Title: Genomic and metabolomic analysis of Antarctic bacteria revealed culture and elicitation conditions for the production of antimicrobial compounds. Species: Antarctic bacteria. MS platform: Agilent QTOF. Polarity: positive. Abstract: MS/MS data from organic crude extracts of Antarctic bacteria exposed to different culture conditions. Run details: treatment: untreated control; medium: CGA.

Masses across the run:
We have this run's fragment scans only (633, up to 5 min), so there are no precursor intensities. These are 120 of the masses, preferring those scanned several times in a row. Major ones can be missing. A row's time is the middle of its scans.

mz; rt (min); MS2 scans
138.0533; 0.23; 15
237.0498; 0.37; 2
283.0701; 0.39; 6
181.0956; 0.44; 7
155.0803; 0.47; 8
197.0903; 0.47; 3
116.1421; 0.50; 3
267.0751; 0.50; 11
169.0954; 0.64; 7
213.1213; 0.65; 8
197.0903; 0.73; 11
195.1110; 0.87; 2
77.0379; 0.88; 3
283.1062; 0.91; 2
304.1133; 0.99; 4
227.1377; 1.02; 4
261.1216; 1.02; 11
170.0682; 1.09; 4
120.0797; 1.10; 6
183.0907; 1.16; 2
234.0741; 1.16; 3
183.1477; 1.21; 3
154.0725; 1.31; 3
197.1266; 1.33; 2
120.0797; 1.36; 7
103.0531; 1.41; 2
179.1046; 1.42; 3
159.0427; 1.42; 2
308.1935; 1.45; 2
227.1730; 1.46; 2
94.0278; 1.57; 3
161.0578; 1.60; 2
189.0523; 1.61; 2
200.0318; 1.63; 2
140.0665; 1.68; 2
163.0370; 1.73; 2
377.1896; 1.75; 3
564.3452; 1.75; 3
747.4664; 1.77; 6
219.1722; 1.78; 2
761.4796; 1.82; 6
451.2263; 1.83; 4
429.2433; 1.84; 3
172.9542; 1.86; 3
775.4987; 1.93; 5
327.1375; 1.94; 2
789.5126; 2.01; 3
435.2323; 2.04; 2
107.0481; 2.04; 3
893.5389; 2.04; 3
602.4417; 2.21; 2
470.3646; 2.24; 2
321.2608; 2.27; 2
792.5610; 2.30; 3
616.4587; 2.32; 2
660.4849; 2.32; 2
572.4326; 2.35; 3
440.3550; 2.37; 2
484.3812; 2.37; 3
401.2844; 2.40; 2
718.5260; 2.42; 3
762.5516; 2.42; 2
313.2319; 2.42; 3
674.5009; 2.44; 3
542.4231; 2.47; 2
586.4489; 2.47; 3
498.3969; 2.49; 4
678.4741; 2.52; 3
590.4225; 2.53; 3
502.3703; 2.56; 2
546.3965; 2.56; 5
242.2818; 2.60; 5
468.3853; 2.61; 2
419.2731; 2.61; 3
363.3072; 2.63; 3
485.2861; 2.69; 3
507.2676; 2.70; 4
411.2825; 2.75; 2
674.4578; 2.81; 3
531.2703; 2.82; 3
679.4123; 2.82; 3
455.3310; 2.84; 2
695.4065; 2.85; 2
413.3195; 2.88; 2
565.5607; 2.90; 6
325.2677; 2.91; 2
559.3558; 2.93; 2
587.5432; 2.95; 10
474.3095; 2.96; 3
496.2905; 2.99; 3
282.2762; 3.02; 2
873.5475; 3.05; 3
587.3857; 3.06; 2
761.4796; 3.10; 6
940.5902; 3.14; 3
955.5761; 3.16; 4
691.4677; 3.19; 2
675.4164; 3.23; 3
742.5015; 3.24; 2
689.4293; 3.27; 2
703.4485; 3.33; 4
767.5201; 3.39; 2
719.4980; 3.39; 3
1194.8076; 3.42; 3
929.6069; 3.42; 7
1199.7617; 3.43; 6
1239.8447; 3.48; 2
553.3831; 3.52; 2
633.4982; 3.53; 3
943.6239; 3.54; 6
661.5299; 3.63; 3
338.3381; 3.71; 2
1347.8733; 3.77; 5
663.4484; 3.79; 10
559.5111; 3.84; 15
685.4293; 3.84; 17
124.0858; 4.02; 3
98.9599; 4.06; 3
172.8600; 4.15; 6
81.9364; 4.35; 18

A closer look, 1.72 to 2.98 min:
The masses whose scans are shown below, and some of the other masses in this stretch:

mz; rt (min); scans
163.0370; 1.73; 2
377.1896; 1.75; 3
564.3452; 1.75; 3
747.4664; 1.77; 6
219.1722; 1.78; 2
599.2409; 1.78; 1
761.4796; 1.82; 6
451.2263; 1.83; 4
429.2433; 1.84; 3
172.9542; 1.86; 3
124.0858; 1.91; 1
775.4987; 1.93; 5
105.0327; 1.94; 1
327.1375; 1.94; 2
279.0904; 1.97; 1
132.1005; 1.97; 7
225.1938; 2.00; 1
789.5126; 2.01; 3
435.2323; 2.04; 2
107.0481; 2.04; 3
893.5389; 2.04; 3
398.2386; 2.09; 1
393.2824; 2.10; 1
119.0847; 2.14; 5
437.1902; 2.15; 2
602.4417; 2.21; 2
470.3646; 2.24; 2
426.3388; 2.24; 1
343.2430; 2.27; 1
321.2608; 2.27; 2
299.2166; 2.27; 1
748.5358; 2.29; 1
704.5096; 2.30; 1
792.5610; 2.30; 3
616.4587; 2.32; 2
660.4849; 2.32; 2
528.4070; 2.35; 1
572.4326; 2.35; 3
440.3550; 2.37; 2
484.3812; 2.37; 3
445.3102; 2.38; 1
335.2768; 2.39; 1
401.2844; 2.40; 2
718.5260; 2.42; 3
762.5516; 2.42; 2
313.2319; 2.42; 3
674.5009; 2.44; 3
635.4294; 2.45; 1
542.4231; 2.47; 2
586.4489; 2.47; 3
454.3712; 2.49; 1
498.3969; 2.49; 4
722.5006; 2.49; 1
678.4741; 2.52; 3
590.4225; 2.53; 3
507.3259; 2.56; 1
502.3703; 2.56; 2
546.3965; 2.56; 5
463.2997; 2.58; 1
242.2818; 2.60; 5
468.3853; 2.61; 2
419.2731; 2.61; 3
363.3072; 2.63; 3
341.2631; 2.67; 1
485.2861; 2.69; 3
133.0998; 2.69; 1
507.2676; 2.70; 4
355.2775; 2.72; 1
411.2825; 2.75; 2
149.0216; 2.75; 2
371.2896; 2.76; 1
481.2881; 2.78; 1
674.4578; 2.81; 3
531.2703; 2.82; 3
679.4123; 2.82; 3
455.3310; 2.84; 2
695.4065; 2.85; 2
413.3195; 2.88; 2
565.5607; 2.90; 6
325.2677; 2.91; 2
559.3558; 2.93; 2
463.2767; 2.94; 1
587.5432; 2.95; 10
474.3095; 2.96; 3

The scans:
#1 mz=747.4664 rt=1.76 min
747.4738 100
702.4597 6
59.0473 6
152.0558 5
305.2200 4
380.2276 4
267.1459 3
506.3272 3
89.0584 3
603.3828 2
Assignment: Low-mass fragments fit 89.0584 C4H9O2+. Candidate ion formulas, none certain: C43H63N4O7+, score 0.20. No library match.

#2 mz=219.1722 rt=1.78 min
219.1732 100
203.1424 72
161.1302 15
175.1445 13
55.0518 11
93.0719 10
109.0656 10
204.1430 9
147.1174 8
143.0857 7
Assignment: Ion formula probably C15H23O+. Estimated probability 0.83.
Assigned peaks: m/z 109.0656 C7H9O+; m/z 147.1174 C11H15+ loss of C4H8O; m/z 203.1424 C14H19O+ loss of CH4; m/z 219.1732 C15H23O+ precursor

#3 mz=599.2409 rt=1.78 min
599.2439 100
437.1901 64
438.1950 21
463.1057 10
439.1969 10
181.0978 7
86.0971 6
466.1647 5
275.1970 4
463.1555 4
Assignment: Mass differences fit C6H10O5 to 437.1901. Low-mass fragments fit 86.0971 C5H12N+. No confident formula. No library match.

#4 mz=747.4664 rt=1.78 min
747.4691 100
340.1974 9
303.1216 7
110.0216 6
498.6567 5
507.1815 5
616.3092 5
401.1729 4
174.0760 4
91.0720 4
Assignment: No confident formula. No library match.

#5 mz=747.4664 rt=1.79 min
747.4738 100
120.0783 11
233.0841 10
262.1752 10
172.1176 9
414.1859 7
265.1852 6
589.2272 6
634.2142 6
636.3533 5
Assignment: No confident formula. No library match.

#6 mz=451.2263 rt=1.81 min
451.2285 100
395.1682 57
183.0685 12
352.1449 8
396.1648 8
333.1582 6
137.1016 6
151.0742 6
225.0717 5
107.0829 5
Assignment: C22H36NaO8+; most likely C22H36O8 as [M+Na]+. No structure assigned. Another ion of the same compound would help confirm this. Estimated probability 0.77.
Assigned peaks: m/z 151.0742 C9H11O2+; m/z 225.0717 C9H14NaO5+; m/z 395.1682 C18H28NaO8+ loss of C4H8; m/z 451.2285 C22H36NaO8+ precursor

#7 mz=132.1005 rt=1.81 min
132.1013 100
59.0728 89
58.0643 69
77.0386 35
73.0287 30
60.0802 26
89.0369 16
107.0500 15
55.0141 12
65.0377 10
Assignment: C6H14NO2+; most likely C6H13NO2 as [M+H]+. No structure assigned. Estimated probability 0.87.
Assigned peaks: m/z 58.0643 C3H8N+ loss of C3H6O2; m/z 60.0802 C3H10N+ loss of C3H4O2; m/z 65.0377 C5H5+; m/z 73.0287 C3H5O2+ loss of C3H9N; m/z 132.1013 C6H14NO2+ precursor
Chance of each structure for C6H13NO2 [M+H]+: Beta-alanine betaine, C[N+](C)(C)CCC(=O)[O-], p=0.54; none of these, p=0.46

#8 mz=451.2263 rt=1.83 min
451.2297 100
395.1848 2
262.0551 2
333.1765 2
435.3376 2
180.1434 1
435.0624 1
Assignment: The ion is C22H36NaO8+. Another ion of the same compound would help confirm this.

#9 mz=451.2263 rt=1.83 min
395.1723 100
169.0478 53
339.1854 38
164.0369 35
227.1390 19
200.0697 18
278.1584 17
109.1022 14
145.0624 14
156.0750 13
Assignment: The ion is C22H36NaO8+. Another ion of the same compound would help confirm this.

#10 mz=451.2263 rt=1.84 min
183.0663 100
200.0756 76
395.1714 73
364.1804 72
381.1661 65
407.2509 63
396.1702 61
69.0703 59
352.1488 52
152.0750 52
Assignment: Low-mass fragments fit 69.0703 C5H9+. No confident formula. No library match.

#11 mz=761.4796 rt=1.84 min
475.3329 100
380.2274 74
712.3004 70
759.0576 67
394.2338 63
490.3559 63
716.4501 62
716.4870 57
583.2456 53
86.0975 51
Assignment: Low-mass fragments fit 86.0975 C5H12N+. No confident formula. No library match.

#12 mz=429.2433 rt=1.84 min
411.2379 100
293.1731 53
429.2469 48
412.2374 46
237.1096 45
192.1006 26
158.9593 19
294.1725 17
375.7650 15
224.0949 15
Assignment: Elutes with scan 6, and the two masses fit one molecule, C22H36O8, as [M+Na]+ there and [M+H]+ here. So this ion is probably C22H37O8+.
Assigned peaks: m/z 237.1096 C13H17O4+; m/z 293.1731 C17H25O4+; m/z 411.2379 C22H35O7+ loss of H2O; m/z 429.2469 C22H37O8+ precursor

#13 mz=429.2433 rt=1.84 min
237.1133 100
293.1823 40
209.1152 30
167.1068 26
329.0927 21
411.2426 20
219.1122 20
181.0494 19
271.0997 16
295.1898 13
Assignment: Appears at about the same time as scan 6, and together they fit one molecule, C22H36O8, as [M+Na]+ there and [M+H]+ here. So this ion is probably C22H37O8+.
Assigned peaks: m/z 167.1068 C10H15O2+; m/z 181.0494 C9H9O4+; m/z 209.1152 C12H17O3+; m/z 237.1133 C13H17O4+; m/z 295.1898 C17H27O4+

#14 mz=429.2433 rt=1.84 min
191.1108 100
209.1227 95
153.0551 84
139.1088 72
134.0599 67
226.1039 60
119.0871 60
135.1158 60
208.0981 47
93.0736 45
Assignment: Elutes with scan 6, and the two masses fit one molecule, C22H36O8, as [M+Na]+ there and [M+H]+ here. The ion is then C22H37O8+.

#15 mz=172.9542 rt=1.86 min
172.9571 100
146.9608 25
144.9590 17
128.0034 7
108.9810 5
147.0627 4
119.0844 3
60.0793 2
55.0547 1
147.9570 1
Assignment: Reads as inorganic or metal-containing ion. Estimated probability 0.80.

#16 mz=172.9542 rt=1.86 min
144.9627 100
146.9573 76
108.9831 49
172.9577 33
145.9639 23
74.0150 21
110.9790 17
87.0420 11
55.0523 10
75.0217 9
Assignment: Reads as inorganic or metal-containing ion. Estimated probability 0.80.

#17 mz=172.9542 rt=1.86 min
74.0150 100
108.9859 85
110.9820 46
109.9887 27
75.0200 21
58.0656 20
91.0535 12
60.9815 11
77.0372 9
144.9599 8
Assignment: Ion formula probably C7H3Cl2O+. May be an in-source fragment. Some main peaks are unassigned, so the spectrum may be mixed.

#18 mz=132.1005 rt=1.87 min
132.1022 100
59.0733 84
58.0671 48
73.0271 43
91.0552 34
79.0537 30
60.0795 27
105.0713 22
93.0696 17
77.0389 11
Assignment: The ion is C6H14NO2+. A better scan would help confirm this.

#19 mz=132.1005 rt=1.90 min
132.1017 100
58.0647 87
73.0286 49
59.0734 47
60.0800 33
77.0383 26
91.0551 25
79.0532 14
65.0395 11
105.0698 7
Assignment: C6H14NO2+; most likely C6H13NO2 as [M+H]+. No structure assigned. Estimated probability 0.87.
Assigned peaks: m/z 58.0647 C3H8N+ loss of C3H6O2; m/z 60.0800 C3H10N+ loss of C3H4O2; m/z 65.0395 C5H5+; m/z 73.0286 C3H5O2+ loss of C3H9N; m/z 79.0532 C6H7+ loss of 2 H2O + NH3; m/z 132.1017 C6H14NO2+ precursor
Chance of each structure for C6H13NO2 [M+H]+: Beta-alanine betaine, C[N+](C)(C)CCC(=O)[O-], p=0.54; none of these, p=0.46

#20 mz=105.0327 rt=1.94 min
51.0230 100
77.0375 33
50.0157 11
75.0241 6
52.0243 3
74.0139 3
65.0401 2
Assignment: Ion formula probably C7H5O+. Estimated probability 0.85.
Assigned peaks: m/z 51.0230 C4H3+ loss of C3H2O; m/z 77.0375 C6H5+ loss of CO
Chance of each structure for C7H4O [M+H]+: bicyclo[4.1.0]hepta-1,3,5-trien-7-one, O=c1c2ccccc12, p=0.15; C#CC=CC#CC=O (in silico), p=0.06; bicyclo[2.2.0]hexa-1(4),2,5-triene-2-carbaldehyde, O=Cc1cc2ccc1=2, p=0.03; none of these, p=0.76

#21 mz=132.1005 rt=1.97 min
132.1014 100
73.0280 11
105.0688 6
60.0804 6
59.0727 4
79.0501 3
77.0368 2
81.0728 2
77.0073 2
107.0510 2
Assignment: The ion is C6H14NO2+. A better scan would help confirm this. Estimated probability 0.98.
Assigned peaks: m/z 60.0804 C3H10N+ loss of C3H4O2; m/z 73.0280 C3H5O2+ loss of C3H9N; m/z 132.1014 C6H14NO2+ precursor
Chance of each structure: (2-hydroxy-3-oxopropyl)-trimethylazanium, C[N+](C)(C)CC(O)C=O as [M]+, p=0.17; Beta-alanine betaine, C[N+](C)(C)CCC(=O)[O-] as [M+H]+, p=0.13; none of these, p=0.70

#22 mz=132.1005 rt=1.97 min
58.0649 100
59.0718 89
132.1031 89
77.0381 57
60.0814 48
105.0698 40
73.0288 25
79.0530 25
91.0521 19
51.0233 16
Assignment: Low-mass fragments fit 73.0288 C3H5O2+, 60.0814 C3H10N+, 58.0649 C3H8N+. Candidate ion formulas, none certain: C6H14NO2+, score 0.25. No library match.

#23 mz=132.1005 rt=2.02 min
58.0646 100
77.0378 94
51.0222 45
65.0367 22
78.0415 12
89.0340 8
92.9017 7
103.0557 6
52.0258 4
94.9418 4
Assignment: The ion is C6H14NO2+. A better scan would help confirm this. Estimated probability 0.98.
Assigned peaks: m/z 51.0222 C4H3+; m/z 58.0646 C3H8N+ loss of C3H6O2; m/z 65.0367 C5H5+
Chance of each structure: Alanine betaine, CC(C(=O)[O-])[N+](C)(C)C as [M+H]+, p=0.30; (2-methoxy-2-oxoethyl)-trimethylazanium, COC(=O)C[N+](C)(C)C as [M]+, p=0.06; Beta-alanine betaine, C[N+](C)(C)CCC(=O)[O-] as [M+H]+, p=0.04; (3-hydroxy-2-oxopropyl)-trimethylazanium, C[N+](C)(C)CC(=O)CO as [M]+, p=0.03; none of these, p=0.57

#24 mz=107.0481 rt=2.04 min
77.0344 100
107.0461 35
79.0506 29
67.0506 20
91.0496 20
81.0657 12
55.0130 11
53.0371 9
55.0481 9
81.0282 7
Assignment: The ion is C7H7O+.

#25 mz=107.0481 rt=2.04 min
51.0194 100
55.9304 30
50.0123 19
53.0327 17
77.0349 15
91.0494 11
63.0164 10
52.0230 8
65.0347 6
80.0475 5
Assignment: The ion is C7H7O+. A better scan would help confirm this. Some main peaks are unassigned, so the spectrum may be mixed.

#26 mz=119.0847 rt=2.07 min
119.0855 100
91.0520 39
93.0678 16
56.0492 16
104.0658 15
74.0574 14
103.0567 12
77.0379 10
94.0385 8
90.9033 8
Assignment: Ion formula probably C9H11+. Some main peaks are unassigned, so the spectrum may be mixed.

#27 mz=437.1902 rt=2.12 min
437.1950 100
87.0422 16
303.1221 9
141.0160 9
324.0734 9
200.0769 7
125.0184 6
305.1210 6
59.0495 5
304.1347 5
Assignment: Ion formula probably C24H30NaO6+. Another ion of the same compound would help confirm this. Estimated probability 0.78.
Assigned peaks: m/z 59.0495 C3H7O+; m/z 87.0422 C4H7O2+; m/z 141.0160 C4H6NaO4+; m/z 437.1950 C24H30NaO6+ precursor

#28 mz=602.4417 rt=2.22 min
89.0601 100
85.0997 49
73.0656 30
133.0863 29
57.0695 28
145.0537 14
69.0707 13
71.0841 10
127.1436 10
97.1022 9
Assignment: C29H64NO11+; most likely C29H60O11 as [M+NH4]+. No structure assigned. Estimated probability 0.89. Class: Organooxygen compounds. A better scan would help confirm this.
Assigned peaks: m/z 57.0695 C4H9+; m/z 69.0707 C5H9+; m/z 71.0841 C5H11+; m/z 73.0656 C4H9O+; m/z 85.0997 C6H13+; m/z 89.0601 C4H9O2+; m/z 97.1022 C7H13+; m/z 133.0863 C6H13O3+
Chance of each structure for C29H60O11 [M+NH4]+: CCCCCCCCCOCCOCCOCCOCCOCCOCCOCCOCCOCCOCCO, p=0.34; none of these, p=0.66

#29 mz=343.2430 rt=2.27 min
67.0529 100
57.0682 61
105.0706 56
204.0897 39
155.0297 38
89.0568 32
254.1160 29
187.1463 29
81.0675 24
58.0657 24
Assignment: C17H36NaO5+; most likely C17H36O5 as [M+Na]+. No structure assigned. Another ion of the same compound would help confirm this. Estimated probability 0.92.
Assigned peaks: m/z 57.0682 C4H9+; m/z 105.0706 C8H9+

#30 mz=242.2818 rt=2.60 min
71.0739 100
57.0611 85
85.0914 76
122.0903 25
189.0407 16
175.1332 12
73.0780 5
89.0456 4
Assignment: The ion is C16H36N+. A better scan would help confirm this.

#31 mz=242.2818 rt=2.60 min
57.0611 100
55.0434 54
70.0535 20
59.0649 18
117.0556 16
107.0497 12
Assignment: The ion is C16H36N+. A better scan would help confirm this. Some main peaks are unassigned, so the spectrum may be mixed.

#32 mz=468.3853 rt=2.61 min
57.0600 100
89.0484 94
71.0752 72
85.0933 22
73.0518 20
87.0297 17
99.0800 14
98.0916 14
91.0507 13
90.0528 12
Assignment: The ion is C24H54NO7+. A better scan would help confirm this. Some main peaks are unassigned, so the spectrum may be mixed.

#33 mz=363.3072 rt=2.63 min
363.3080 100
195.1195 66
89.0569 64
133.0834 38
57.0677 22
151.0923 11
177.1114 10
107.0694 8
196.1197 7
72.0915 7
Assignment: The ion is C20H43O5+. A better scan would help confirm this. Some main peaks are unassigned, so the spectrum may be mixed.

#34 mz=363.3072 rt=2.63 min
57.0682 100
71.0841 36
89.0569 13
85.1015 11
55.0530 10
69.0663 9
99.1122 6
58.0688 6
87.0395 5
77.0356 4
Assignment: Tentatively 3,6,9,12-Tetraoxatetracosan-1-ol, CCCCCCCCCCCCOCCOCCOCCOCCO or a related isomer (C20H42O5, [M+H]+). A better scan would help confirm this. Estimated probability 0.55.
Assigned peaks: m/z 55.0530 C4H7+; m/z 57.0682 C4H9+; m/z 71.0841 C5H11+; m/z 85.1015 C6H13+
Chance of each structure for C20H42O5 [M+H]+: 3,6,9,12-Tetraoxatetracosan-1-ol, CCCCCCCCCCCCOCCOCCOCCOCCO, p=0.29; 2-[2-[2-[2-(6-ethyldecoxy)ethoxy]ethoxy]ethoxy]ethanol, CCCCC(CC)CCCCCOCCOCCOCCOCCO, p=0.03; 2-[2-[2-[2-(8-methylundecoxy)ethoxy]ethoxy]ethoxy]ethanol, CCCC(C)CCCCCCCOCCOCCOCCOCCO, p=0.03; 2-[2-[2-[2-(9-methylundecoxy)ethoxy]ethoxy]ethoxy]ethanol, CCC(C)CCCCCCCCOCCOCCOCCOCCO, p=0.03; 2-[2-[2-[2-(3-methylundecoxy)ethoxy]ethoxy]ethoxy]ethanol, CCCCCCCCC(C)CCOCCOCCOCCOCCO, p=0.03; none of these, p=0.59

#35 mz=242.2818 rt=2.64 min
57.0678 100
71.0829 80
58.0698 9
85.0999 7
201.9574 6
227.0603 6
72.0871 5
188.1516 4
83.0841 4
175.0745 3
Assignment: The ion is C16H36N+. A better scan would help confirm this. Some main peaks are unassigned, so the spectrum may be mixed.

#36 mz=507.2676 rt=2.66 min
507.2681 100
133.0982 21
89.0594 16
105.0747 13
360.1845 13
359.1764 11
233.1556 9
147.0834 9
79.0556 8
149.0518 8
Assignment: Tentatively CCCc1ccc(C2OC(C(O)CO)C3OC(c4ccc(CCC)cc4)OC(CCC)C3O2)cc1 (C29H40O6, [M+Na]+). Estimated probability 0.56.
Assigned peaks: m/z 79.0556 C6H7+; m/z 507.2681 C29H40NaO6+ precursor
Chance of each structure for C29H40O6 [M+Na]+: CCCc1ccc(C2OC(C(O)CO)C3OC(c4ccc(CCC)cc4)OC(CCC)C3O2)cc1, p=0.56; none of these, p=0.44

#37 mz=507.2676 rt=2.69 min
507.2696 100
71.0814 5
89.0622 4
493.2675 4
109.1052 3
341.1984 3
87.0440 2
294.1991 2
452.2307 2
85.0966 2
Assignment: Ion formula probably C29H40NaO6+. Another ion of the same compound would help confirm this.

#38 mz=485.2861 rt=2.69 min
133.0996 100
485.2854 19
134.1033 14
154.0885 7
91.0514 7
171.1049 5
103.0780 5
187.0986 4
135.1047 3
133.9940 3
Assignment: Elutes with scan 36, and together they fit one molecule, C29H40O6, as [M+Na]+ there and [M+H]+ here. Tentatively CCCc1ccc(C2OC(C(O)CO)C3OC(c4ccc(CCC)cc4)OC(CCC)C3O2)cc1 (C29H40O6, [M+H]+). A better scan would help confirm this. Estimated probability 0.52.
Assigned peaks: m/z 133.0996 C10H13+; m/z 485.2854 C29H41O6+ precursor
Chance of each structure for C29H40O6 [M+H]+: CCCc1ccc(C2OC(C(O)CO)C3OC(c4ccc(CCC)cc4)OC(CCC)C3O2)cc1, p=0.52; none of these, p=0.48

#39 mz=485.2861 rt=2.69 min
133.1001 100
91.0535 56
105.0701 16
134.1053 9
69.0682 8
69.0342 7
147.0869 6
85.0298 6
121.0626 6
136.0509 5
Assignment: Elutes with scan 36, and the two masses fit one molecule, C29H40O6, as [M+Na]+ there and [M+H]+ here. [M+H]+ of C29H40O6, probably CCCc1ccc(C2OC(C(O)CO)C3OC(c4ccc(CCC)cc4)OC(CCC)C3O2)cc1. Estimated probability 0.78.
Assigned peaks: m/z 69.0342 C4H5O+; m/z 69.0682 C5H9+; m/z 85.0298 C4H5O2+; m/z 91.0535 C7H7+ benzyl/tropylium; m/z 105.0701 C8H9+; m/z 133.1001 C10H13+
Chance of each structure for C29H40O6 [M+H]+: CCCc1ccc(C2OC(C(O)CO)C3OC(c4ccc(CCC)cc4)OC(CCC)C3O2)cc1, p=0.78; none of these, p=0.22

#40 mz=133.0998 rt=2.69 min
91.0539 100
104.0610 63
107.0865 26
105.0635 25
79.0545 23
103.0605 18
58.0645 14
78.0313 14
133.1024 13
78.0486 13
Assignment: The ion is C10H13+. Estimated probability 1.00.
Assigned peaks: m/z 79.0545 C6H7+ loss of C4H6; m/z 91.0539 C7H7+ loss of C3H6; m/z 107.0865 C8H11+ loss of C2H2; m/z 133.1024 C10H13+ precursor

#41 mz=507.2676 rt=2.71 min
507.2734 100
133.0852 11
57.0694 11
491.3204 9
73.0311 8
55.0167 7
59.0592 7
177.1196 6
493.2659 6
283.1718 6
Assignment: Comes out with scan 39, and the two masses fit one molecule, C29H40O6, as [M+H]+ there and [M+Na]+ here. So this ion is probably C29H40NaO6+.

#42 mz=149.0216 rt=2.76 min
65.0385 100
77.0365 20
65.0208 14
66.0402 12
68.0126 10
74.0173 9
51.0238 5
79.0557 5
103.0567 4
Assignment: Ion formula probably C8H5O3+. A better scan would help confirm this. Estimated probability 0.84.
Assigned peaks: m/z 51.0238 C4H3+ loss of C4H2O3; m/z 65.0385 C5H5+ loss of C3O3

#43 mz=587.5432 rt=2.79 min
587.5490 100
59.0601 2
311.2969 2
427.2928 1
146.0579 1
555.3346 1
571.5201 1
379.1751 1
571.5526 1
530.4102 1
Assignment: The ion is C36H72N2NaO2+. Another ion of the same compound would help confirm this.

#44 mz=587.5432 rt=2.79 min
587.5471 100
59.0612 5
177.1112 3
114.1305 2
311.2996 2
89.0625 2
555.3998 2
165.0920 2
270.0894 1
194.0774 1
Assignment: The ion is C36H72N2NaO2+. Another ion of the same compound would help confirm this.

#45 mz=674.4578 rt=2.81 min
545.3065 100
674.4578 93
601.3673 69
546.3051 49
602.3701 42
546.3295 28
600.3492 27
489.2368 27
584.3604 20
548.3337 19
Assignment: Ion formula probably C39H64NO8+. A better scan would help confirm this. Estimated probability 0.76.
Assigned peaks: m/z 545.3065 C31H45O8+; m/z 546.3051 C30H44NO8+; m/z 601.3673 C35H53O8+ loss of C4H11N; m/z 602.3701 C34H52NO8+ loss of C5H12; m/z 674.4578 C39H64NO8+ precursor

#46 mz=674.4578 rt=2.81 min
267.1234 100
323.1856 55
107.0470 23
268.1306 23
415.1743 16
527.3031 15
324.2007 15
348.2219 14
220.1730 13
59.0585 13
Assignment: The ion is C39H64NO8+. A better scan would help confirm this. Estimated probability 0.92.
Assigned peaks: m/z 267.1234 C14H19O5+; m/z 268.1306 C17H18NO2+; m/z 323.1856 C18H27O5+; m/z 324.2007 C14H30NO7+

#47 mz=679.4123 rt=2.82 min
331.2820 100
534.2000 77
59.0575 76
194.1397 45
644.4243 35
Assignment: Ion formula probably C39H60NaO8+. Another ion of the same compound would help confirm this.

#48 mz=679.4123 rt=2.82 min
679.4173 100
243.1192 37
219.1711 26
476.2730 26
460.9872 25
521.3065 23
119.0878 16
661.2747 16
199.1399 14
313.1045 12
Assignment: Ion formula probably C39H60NaO8+. Another ion of the same compound would help confirm this.

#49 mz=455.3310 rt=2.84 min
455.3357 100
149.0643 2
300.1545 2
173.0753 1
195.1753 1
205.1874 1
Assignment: Ion formula probably C24H48NaO6+. A better scan would help confirm this.

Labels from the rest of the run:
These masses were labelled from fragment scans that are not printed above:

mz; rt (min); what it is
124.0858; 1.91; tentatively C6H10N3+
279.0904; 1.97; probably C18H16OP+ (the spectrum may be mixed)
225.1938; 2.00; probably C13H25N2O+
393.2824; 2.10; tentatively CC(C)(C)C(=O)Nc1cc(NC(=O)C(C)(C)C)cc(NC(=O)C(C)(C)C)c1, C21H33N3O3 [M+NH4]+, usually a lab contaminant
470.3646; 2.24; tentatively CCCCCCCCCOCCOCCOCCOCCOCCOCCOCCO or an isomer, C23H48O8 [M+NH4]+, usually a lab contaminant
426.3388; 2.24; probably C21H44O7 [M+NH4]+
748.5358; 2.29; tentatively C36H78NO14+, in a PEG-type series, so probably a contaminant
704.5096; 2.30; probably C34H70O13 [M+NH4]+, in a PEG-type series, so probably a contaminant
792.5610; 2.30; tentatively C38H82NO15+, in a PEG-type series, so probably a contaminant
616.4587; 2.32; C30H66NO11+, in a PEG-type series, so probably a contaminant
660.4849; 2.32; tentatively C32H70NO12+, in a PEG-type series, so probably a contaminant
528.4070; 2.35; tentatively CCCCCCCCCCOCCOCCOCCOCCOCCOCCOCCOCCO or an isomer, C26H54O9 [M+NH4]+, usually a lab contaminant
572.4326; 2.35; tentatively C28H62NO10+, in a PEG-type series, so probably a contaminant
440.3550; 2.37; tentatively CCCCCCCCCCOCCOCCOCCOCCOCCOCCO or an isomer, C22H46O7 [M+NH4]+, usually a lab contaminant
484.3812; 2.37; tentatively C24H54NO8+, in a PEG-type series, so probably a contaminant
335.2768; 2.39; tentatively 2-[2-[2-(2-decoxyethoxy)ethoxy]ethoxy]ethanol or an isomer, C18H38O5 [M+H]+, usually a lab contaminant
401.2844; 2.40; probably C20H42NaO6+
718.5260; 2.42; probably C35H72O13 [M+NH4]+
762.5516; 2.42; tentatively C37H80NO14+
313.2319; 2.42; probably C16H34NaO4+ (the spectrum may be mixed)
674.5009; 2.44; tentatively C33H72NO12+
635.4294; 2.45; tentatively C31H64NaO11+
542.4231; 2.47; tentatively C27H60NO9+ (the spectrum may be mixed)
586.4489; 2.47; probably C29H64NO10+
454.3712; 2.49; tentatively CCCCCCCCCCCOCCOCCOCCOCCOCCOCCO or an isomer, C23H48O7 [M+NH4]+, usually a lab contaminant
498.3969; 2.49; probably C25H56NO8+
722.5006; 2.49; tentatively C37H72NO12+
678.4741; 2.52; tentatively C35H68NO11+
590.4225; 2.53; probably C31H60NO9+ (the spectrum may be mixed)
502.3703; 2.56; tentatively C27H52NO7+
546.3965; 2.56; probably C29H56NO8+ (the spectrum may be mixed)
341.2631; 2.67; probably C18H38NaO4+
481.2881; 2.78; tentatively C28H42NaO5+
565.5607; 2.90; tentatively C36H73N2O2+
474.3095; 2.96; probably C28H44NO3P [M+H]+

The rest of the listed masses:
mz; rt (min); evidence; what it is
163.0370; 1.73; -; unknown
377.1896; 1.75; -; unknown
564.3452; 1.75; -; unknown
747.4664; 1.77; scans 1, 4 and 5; unknown
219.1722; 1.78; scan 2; tentatively C15H23O+
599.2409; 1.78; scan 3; unknown
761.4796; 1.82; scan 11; unknown
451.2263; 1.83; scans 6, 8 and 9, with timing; probably [M+Na]+ of the molecule that gives 429.2433 (C22H36O8)
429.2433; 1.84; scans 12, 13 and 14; probably C22H36O8 [M+H]+
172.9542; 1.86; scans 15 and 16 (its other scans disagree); probably an inorganic or metal-containing ion
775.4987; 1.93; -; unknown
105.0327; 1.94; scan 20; tentatively C7H5O+
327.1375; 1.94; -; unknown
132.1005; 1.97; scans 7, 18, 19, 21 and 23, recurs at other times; probably C6H13NO2 [M+H]+ (perhaps background, or a peak's tail)
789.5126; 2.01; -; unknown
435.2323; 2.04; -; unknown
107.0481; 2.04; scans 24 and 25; probably C7H7O+
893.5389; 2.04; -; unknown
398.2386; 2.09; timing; probably [M+Na]+ of the molecule that gives 393.2824 (C21H33N3O3), usually a lab contaminant
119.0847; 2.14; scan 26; tentatively C9H11+ (the spectrum may be mixed)
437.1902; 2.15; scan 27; tentatively C24H30NaO6+
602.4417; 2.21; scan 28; probably C29H60O11 [M+NH4]+
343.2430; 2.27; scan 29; probably C17H36O5 [M+Na]+
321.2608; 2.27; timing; probably [M+H]+ of the molecule that gives 343.2430 (C17H36O5)
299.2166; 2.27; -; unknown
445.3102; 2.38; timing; probably [M+Na]+ of the molecule that gives 440.3550 (tentatively CCCCCCCCCCOCCOCCOCCOCCOCCOCCO or an isomer), usually a lab contaminant
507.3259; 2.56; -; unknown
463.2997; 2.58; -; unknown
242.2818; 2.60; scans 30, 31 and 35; probably C16H36N+
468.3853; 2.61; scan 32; probably C24H54NO7+ (the spectrum may be mixed)
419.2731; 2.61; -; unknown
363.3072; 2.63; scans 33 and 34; tentatively 3,6,9,12-Tetraoxatetracosan-1-ol or an isomer, C20H42O5 [M+H]+, usually a lab contaminant
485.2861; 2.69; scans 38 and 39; likely CCCc1ccc(C2OC(C(O)CO)C3OC(c4ccc(CCC)cc4)OC(CCC)C3O2)cc1, C29H40O6 [M+H]+
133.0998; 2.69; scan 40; C10H13+
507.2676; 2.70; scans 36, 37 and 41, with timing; probably [M+Na]+ of the molecule that gives 485.2861 (C29H40O6)
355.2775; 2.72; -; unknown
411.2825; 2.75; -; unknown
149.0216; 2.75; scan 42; tentatively C8H5O3+
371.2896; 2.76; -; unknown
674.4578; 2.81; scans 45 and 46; tentatively C39H64NO8+
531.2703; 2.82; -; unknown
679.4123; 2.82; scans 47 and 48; tentatively C39H60NaO8+
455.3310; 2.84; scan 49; tentatively C24H48NaO6+
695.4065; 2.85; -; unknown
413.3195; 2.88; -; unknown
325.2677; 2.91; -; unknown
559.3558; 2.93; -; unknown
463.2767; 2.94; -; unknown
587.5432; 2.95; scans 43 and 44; probably C36H72N2NaO2+

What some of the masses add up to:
- At 1.84 min, 2 masses probably come from one molecule, C22H36O8: 429.2433 [M+H]+ and 451.2263 [M+Na]+.
- At 2.10 min, 2 masses probably come from one molecule, tentatively CC(C)(C)C(=O)Nc1cc(NC(=O)C(C)(C)C)cc(NC(=O)C(C)(C)C)c1 (C21H33N3O3), usually a lab contaminant: 393.2824 [M+NH4]+ and 398.2386 [M+Na]+.
- At 2.27 min, 2 masses probably come from one molecule, C17H36O5: 343.2430 [M+Na]+ and 321.2608 [M+H]+.
- At 2.37 min, 2 masses probably come from one molecule, tentatively CCCCCCCCCCOCCOCCOCCOCCOCCOCCO or an isomer (C22H46O7), usually a lab contaminant: 440.3550 [M+NH4]+ and 445.3102 [M+Na]+.
- At 2.69 min, 2 masses probably come from one molecule, likely CCCc1ccc(C2OC(C(O)CO)C3OC(c4ccc(CCC)cc4)OC(CCC)C3O2)cc1 (C29H40O6): 485.2861 [M+H]+ and 507.2676 [M+Na]+.